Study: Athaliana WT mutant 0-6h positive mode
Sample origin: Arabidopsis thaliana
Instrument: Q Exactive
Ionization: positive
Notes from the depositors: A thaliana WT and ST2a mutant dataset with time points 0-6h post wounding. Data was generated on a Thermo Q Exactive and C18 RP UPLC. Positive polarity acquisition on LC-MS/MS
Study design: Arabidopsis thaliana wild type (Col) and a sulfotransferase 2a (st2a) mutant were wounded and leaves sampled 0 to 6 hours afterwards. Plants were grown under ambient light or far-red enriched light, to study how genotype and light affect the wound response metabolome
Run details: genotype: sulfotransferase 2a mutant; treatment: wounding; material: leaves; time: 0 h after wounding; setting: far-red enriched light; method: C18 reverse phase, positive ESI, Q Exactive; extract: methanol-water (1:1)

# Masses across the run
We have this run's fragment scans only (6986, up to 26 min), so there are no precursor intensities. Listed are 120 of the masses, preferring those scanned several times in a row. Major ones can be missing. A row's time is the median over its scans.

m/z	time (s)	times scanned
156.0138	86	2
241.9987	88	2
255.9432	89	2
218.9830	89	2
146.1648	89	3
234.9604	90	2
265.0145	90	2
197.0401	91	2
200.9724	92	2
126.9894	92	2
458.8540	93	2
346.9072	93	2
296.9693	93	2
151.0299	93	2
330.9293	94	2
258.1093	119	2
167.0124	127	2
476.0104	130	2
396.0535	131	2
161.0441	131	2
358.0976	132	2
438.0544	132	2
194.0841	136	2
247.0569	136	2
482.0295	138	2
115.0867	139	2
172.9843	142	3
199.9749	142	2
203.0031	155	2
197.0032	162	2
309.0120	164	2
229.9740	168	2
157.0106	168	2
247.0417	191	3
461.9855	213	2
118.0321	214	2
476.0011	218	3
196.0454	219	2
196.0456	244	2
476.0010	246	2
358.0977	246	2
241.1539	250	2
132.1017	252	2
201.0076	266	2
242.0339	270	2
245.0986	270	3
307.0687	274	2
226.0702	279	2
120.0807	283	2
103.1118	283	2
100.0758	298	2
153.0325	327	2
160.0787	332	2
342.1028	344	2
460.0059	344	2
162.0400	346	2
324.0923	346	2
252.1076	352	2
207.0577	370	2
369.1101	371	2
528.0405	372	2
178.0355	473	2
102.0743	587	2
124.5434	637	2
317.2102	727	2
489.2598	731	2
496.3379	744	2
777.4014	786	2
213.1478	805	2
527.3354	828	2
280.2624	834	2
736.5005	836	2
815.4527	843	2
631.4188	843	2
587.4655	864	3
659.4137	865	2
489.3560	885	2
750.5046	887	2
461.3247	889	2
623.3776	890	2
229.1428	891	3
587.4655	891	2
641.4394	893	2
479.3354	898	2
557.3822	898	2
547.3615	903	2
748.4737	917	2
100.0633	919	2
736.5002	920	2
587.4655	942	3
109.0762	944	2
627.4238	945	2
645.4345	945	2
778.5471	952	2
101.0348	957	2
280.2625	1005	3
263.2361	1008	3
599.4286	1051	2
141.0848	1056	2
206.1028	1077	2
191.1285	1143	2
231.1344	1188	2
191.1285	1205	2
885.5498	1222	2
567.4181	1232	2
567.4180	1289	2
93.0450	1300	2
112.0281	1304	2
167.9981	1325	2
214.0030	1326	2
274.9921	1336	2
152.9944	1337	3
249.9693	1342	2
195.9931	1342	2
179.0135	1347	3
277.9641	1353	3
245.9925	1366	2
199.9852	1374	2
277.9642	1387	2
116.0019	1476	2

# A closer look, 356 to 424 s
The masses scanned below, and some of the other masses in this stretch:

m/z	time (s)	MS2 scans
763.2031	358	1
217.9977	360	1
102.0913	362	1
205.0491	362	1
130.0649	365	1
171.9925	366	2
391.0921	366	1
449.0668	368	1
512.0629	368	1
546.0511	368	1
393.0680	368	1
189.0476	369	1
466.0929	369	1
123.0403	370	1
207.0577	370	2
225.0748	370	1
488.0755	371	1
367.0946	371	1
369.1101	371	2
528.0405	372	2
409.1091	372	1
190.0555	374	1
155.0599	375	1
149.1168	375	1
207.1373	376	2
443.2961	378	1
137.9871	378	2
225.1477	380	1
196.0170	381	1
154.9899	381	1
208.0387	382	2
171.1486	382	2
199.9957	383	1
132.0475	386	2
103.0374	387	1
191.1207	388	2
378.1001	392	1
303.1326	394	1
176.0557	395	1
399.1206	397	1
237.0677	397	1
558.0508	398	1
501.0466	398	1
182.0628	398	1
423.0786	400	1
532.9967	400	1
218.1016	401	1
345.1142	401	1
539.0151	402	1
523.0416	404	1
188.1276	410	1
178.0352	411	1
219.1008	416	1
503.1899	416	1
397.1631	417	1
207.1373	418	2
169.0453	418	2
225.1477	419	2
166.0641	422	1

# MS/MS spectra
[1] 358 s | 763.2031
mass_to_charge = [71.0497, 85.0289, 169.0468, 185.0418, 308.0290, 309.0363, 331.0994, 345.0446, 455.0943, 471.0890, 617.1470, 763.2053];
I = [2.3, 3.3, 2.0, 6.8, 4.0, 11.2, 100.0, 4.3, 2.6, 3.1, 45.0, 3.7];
Composition C33H40NaO19+; not identified further.

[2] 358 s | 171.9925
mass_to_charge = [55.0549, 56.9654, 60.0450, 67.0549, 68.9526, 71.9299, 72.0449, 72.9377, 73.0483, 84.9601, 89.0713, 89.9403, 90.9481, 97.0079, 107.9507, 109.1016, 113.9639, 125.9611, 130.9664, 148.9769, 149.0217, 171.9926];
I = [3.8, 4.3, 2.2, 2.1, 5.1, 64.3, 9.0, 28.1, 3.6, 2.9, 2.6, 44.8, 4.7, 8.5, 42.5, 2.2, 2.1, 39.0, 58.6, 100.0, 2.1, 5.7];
Likely inorganic or metal-containing ion. Confidence 0.80.

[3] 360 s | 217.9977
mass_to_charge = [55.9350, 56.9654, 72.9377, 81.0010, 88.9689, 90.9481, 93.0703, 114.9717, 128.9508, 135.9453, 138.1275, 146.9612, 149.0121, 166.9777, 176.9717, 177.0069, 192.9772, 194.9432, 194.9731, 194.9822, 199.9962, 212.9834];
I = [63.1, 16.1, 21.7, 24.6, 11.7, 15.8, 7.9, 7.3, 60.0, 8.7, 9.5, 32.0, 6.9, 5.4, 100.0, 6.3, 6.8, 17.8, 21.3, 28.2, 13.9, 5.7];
Likely inorganic or metal-containing ion. Confidence 0.80.

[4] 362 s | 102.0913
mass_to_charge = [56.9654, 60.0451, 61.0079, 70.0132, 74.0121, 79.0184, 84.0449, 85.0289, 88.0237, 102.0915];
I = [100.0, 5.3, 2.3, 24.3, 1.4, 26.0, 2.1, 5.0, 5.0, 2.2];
Tentative composition C5H12NO+. The call may need more than this one scan. Some main peaks are unassigned, so the spectrum may be mixed.

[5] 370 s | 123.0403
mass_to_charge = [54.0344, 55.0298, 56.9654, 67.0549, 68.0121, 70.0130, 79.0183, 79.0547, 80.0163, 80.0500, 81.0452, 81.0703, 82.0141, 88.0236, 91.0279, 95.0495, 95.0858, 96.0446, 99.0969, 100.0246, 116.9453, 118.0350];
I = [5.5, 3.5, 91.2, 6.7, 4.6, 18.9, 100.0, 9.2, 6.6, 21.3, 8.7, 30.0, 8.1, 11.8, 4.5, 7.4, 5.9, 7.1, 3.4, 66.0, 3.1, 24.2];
Small ions: 54.0344 C3H4N+.

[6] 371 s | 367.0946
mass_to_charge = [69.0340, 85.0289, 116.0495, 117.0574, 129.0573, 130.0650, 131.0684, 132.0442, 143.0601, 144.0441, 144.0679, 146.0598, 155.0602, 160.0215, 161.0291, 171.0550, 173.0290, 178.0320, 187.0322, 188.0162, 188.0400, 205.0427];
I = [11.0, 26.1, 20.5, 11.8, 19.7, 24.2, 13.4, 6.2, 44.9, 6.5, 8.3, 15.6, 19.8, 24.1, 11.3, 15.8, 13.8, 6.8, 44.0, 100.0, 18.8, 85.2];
[M+H]+ of C16H18N2O6S; a weak lead is OCC1OC(SC(=NO)c2cnc3ccccc3c2)C(O)C(O)C1O or something close to it. Confidence 0.51.
Chance of each structure for C16H18N2O6S [M+H]+: OCC1OC(SC(=NO)c2cnc3ccccc3c2)C(O)C(O)C1O (30%); something else (70%)
Fragment ions: m/z 69.0340 C4H5O+; m/z 85.0289 C4H5O2+; m/z 116.0495 C8H6N+; m/z 117.0574 C8H7N+•; m/z 129.0573 C9H7N+•; m/z 130.0650 C9H8N+; m/z 132.0442 C8H6NO+; m/z 143.0601 C9H7N2+; m/z 144.0441 C9H6NO+; m/z 146.0598 C9H8NO+; m/z 155.0602 C10H7N2+; m/z 160.0215 C9H6NS+; m/z 161.0291 C9H7NS+•; m/z 171.0550 C10H7N2O+ (C6H12O5S lost); m/z 173.0290 C10H7NS+•; m/z 178.0320 C9H8NOS+ (C7H11NO5 lost); m/z 187.0322 C10H7N2S+ (C6H12O6 lost); m/z 188.0162 C10H6NOS+ (C6H13NO5 lost); m/z 188.0400 C10H8N2S+•; m/z 205.0427 C10H9N2OS+ (C6H10O5 lost)

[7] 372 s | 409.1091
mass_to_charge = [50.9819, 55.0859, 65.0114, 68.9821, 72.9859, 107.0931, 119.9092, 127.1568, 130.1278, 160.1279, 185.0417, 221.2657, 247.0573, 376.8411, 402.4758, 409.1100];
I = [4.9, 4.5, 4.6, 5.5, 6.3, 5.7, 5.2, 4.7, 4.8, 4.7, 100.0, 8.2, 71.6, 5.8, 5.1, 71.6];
Tentative composition C17H22NaO10+. Confidence 0.75.
Fragment ions: m/z 185.0417 C6H10NaO5+; m/z 247.0573 C11H12NaO5+ (C6H10O5 lost); m/z 409.1100 C17H22NaO10+ precursor

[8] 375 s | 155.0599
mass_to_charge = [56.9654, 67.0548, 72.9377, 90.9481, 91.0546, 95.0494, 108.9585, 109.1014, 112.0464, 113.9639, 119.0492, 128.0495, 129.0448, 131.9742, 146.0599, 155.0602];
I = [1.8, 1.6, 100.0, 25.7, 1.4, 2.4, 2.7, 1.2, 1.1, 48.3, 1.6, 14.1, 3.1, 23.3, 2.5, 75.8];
Tentative composition C10H7N2+. The call may need more than this one scan. Some main peaks are unassigned, so the spectrum may be mixed.

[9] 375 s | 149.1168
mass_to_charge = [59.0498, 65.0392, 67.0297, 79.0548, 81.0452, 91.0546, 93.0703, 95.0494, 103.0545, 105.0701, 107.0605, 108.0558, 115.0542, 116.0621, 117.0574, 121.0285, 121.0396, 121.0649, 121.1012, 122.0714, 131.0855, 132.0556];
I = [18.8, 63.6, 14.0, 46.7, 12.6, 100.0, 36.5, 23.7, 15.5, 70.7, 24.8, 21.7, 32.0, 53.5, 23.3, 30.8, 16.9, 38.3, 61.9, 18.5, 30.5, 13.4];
Tentative composition C7H17O3+.

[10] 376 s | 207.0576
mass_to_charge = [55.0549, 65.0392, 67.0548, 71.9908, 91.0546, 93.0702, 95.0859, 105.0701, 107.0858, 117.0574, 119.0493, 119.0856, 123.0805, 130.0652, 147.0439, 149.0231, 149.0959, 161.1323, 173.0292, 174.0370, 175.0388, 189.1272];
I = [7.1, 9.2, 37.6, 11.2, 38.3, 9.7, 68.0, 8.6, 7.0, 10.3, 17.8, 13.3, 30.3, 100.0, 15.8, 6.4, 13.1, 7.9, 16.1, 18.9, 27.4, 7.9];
Likely formula C10H10N2OS ([M+H]+, ion C10H11N2OS+). This scan alone may not settle the call. Confidence 0.83.
Chance of each structure for C10H10N2OS [M+H]+: N-hydroxy-2-(1H-indol-3-yl)ethanethioamide, ON=C(S)Cc1c[nH]c2ccccc12 (36%); something else (64%)
Fragment ions: m/z 55.0549 C4H7+ (C6H4N2OS lost); m/z 65.0392 C5H5+ (C5H6N2OS lost); m/z 67.0548 C5H7+ (C5H4N2OS lost); m/z 71.9908 C2H2NS+ (C8H9NO lost); m/z 91.0546 C7H7+ (C3H4N2OS lost); m/z 93.0702 C7H9+ (C3H2N2OS lost); m/z 105.0701 C8H9+ (C2H2N2OS lost); m/z 107.0858 C8H11+ (C2N2OS lost); m/z 117.0574 C8H7N+•; m/z 119.0493 C8H7O+ (C2H4N2S lost); m/z 119.0856 C9H11+ (CN2OS lost); m/z 130.0652 C9H8N+ (CH3NOS lost); m/z 173.0292 C10H7NS+•

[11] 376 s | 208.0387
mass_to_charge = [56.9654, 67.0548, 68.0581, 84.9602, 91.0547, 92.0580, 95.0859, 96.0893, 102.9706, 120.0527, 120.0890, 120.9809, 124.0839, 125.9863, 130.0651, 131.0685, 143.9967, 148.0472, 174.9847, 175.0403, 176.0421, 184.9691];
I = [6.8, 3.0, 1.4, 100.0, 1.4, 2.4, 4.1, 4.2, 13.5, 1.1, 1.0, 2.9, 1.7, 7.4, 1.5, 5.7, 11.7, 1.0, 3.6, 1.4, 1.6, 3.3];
Likely inorganic or metal-containing ion. Confidence 0.80.

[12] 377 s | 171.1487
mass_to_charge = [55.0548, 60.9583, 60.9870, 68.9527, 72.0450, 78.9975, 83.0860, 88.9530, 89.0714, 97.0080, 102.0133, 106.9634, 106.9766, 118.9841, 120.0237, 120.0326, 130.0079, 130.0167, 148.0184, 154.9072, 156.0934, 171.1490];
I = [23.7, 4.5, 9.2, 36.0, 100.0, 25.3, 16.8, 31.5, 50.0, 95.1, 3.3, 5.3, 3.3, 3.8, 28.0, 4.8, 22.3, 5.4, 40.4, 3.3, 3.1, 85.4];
[M+H]+ of C9H18N2O; best candidate, uncertain: 3-Cyclohexyl-1,1-dimethylurea, CN(C)C(=O)NC1CCCCC1.

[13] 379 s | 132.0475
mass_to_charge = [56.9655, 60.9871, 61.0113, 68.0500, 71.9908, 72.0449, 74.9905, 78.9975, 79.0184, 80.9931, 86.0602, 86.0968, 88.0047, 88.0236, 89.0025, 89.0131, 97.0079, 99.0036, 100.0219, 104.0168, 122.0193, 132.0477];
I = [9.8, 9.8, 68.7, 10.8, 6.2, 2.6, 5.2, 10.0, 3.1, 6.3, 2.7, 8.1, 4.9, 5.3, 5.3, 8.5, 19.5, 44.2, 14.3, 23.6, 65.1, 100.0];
Tentative composition C5H10NOS+.

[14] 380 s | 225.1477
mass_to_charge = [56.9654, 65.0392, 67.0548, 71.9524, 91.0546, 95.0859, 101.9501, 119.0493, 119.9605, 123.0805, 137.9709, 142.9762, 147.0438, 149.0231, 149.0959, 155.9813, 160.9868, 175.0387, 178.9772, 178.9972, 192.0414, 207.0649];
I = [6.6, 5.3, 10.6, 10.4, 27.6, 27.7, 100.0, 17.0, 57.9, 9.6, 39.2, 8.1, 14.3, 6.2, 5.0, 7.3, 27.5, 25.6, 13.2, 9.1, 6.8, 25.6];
Composition C13H21O3+; not identified further. This ion alone may not settle the call. Some main peaks are unassigned, so the spectrum may be mixed.

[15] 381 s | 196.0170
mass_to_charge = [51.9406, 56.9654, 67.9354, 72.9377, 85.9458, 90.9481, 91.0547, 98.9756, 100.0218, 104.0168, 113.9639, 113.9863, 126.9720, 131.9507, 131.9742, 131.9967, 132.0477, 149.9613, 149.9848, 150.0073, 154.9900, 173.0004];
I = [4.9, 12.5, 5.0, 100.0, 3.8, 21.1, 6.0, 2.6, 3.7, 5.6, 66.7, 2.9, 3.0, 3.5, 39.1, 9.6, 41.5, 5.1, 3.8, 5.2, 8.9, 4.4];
Likely inorganic or metal-containing ion. Confidence 0.80.

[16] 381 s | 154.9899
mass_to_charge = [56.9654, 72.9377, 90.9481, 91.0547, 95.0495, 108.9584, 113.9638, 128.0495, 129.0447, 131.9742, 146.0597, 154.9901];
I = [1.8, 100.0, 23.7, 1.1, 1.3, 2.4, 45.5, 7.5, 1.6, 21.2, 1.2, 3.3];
Likely inorganic or metal-containing ion. Confidence 0.80.

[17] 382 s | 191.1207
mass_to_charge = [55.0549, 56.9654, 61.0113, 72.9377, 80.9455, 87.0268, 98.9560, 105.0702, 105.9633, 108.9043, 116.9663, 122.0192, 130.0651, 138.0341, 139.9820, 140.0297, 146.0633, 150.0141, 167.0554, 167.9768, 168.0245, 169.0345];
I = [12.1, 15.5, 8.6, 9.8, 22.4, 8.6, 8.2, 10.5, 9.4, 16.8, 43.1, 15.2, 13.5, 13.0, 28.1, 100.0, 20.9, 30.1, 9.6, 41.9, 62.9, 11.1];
Mass differences fit C2H7N to 146.0633. Small ions: 55.0549 C4H7+.

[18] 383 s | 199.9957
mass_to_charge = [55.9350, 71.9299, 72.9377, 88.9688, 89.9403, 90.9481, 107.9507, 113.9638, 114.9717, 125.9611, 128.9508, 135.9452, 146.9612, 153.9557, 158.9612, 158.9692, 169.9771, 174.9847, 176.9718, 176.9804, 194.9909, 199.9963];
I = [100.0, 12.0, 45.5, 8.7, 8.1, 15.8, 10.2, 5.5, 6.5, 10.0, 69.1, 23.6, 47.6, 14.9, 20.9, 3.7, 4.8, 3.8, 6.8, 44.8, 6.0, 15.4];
Likely inorganic or metal-containing ion. Confidence 0.80.

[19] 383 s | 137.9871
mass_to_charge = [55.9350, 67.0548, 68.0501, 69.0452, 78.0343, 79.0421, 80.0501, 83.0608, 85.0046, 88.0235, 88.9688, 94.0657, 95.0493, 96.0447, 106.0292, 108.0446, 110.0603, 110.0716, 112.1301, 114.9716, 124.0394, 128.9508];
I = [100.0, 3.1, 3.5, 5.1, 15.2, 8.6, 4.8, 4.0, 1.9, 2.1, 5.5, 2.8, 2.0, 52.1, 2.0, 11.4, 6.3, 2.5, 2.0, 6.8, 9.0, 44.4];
Likely inorganic or metal-containing ion. Confidence 0.80.

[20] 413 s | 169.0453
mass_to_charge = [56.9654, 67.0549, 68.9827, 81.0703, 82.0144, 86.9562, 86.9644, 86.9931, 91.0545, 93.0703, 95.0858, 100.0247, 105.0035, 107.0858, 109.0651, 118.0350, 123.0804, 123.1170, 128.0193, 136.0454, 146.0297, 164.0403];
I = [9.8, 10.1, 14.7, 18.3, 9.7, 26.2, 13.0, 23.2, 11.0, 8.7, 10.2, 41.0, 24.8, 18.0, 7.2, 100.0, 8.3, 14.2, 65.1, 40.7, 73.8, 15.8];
Probably not a sample metabolite as such: magnesium adduct ion, MgC5H9N2O3+. Confidence 0.85.

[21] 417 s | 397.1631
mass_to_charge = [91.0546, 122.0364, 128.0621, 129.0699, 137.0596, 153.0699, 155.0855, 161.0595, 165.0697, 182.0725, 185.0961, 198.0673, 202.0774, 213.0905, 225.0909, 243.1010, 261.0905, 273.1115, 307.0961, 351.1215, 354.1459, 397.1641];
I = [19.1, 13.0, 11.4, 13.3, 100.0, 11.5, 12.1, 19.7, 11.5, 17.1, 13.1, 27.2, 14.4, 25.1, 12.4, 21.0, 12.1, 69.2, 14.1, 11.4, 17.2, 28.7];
Tentative composition C23H25O6+. Confidence 0.60.
Fragment ions: m/z 91.0546 C7H7+; m/z 122.0364 C7H6O2+•; m/z 128.0621 C10H8+•; m/z 129.0699 C10H9+; m/z 137.0596 C8H9O2+; m/z 153.0699 C12H9+; m/z 155.0855 C12H11+; m/z 161.0595 C10H9O2+; m/z 165.0697 C13H9+; m/z 182.0725 C13H10O+•; m/z 185.0961 C13H13O+; m/z 198.0673 C13H10O2+•; m/z 202.0774 C16H10+•; m/z 225.0909 C15H13O2+ (C8H12O4 lost); m/z 307.0961 C19H15O4+ (C4H10O2 lost); m/z 354.1459 C21H22O5+•; m/z 397.1641 C23H25O6+ precursor

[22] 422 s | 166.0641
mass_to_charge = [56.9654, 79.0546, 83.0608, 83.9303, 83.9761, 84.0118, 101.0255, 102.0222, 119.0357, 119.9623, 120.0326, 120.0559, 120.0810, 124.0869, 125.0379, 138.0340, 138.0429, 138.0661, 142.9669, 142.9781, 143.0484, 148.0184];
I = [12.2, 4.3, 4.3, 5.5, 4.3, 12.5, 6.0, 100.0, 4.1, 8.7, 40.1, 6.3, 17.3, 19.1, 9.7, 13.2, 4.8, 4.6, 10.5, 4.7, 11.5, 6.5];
Probably not a sample metabolite as such: calcium adduct ion, CaC6H15ONa+. Confidence 0.57.

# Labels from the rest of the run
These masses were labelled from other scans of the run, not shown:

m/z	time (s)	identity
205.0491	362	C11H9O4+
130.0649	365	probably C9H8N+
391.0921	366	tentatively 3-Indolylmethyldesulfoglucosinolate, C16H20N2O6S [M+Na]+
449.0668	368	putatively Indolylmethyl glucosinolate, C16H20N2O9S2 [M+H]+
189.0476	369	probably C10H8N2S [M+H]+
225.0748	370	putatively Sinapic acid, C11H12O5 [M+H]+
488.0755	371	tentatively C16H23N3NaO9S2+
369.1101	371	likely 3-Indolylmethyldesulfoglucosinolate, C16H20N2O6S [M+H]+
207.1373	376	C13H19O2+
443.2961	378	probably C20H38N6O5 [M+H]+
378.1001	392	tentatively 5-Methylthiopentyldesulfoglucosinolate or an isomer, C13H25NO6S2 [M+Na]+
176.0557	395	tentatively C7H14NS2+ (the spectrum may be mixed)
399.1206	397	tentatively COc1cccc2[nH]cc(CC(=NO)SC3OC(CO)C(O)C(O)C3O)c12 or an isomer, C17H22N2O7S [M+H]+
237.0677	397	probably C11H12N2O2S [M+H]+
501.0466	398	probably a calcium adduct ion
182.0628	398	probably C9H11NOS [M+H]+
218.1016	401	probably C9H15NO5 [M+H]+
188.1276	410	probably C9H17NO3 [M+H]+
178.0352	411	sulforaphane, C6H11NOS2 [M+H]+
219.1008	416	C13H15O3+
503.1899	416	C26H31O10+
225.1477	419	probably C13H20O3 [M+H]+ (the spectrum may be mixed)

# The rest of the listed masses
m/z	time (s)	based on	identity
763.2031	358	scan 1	probably C33H40NaO19+
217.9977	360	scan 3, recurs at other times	probably an inorganic or metal-containing ion (perhaps background, or a peak's tail)
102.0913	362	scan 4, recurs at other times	tentatively C5H12NO+ (the spectrum may be mixed) (perhaps background, or a peak's tail)
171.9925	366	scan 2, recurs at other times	probably an inorganic or metal-containing ion (perhaps background, or a peak's tail)
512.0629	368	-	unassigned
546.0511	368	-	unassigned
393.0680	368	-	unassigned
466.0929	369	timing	probably [M+NH4]+ of the molecule that gives 449.0668 (putatively Indolylmethyl glucosinolate)
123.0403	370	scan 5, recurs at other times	unassigned (perhaps background, or a peak's tail)
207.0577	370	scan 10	probably C10H10N2OS [M+H]+
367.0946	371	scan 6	tentatively OCC1OC(SC(=NO)c2cnc3ccccc3c2)C(O)C(O)C1O or an isomer, C16H18N2O6S [M+H]+
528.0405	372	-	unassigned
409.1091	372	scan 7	tentatively C17H22NaO10+
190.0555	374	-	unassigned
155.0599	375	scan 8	tentatively C10H7N2+ (the spectrum may be mixed)
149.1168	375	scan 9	tentatively C7H17O3+
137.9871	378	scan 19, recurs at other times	probably an inorganic or metal-containing ion (perhaps background, or a peak's tail)
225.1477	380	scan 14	probably C13H21O3+ (the spectrum may be mixed)
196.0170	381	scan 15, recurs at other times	probably an inorganic or metal-containing ion (perhaps background, or a peak's tail)
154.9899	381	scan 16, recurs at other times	probably an inorganic or metal-containing ion (perhaps background, or a peak's tail)
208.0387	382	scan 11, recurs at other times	probably an inorganic or metal-containing ion (perhaps background, or a peak's tail)
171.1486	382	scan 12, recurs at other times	tentatively 3-Cyclohexyl-1,1-dimethylurea, C9H18N2O [M+H]+ (perhaps background, or a peak's tail)
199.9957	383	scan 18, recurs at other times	probably an inorganic or metal-containing ion (perhaps background, or a peak's tail)
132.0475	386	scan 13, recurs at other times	tentatively C5H10NOS+ (perhaps background, or a peak's tail)
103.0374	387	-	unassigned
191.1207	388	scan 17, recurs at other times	unassigned (perhaps background, or a peak's tail)
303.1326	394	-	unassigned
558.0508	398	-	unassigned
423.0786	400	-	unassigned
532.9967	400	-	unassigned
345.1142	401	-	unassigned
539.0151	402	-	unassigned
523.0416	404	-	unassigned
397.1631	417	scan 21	tentatively C23H25O6+
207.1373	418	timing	probably [M+H-H2O]+ of the molecule that gives 225.1477 (C13H20O3)
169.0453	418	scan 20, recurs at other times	probably a magnesium adduct ion (perhaps background, or a peak's tail)
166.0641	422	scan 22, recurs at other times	probably a calcium adduct ion (perhaps background, or a peak's tail)

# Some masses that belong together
- At 368 s, 2 masses probably come from one molecule, putatively Indolylmethyl glucosinolate (C16H20N2O9S2): 449.0668 [M+H]+ and 466.0929 [M+NH4]+.
- At 419 s, 2 masses probably come from one molecule, C13H20O3: 225.1477 [M+H]+ and 207.1373 [M+H-H2O]+.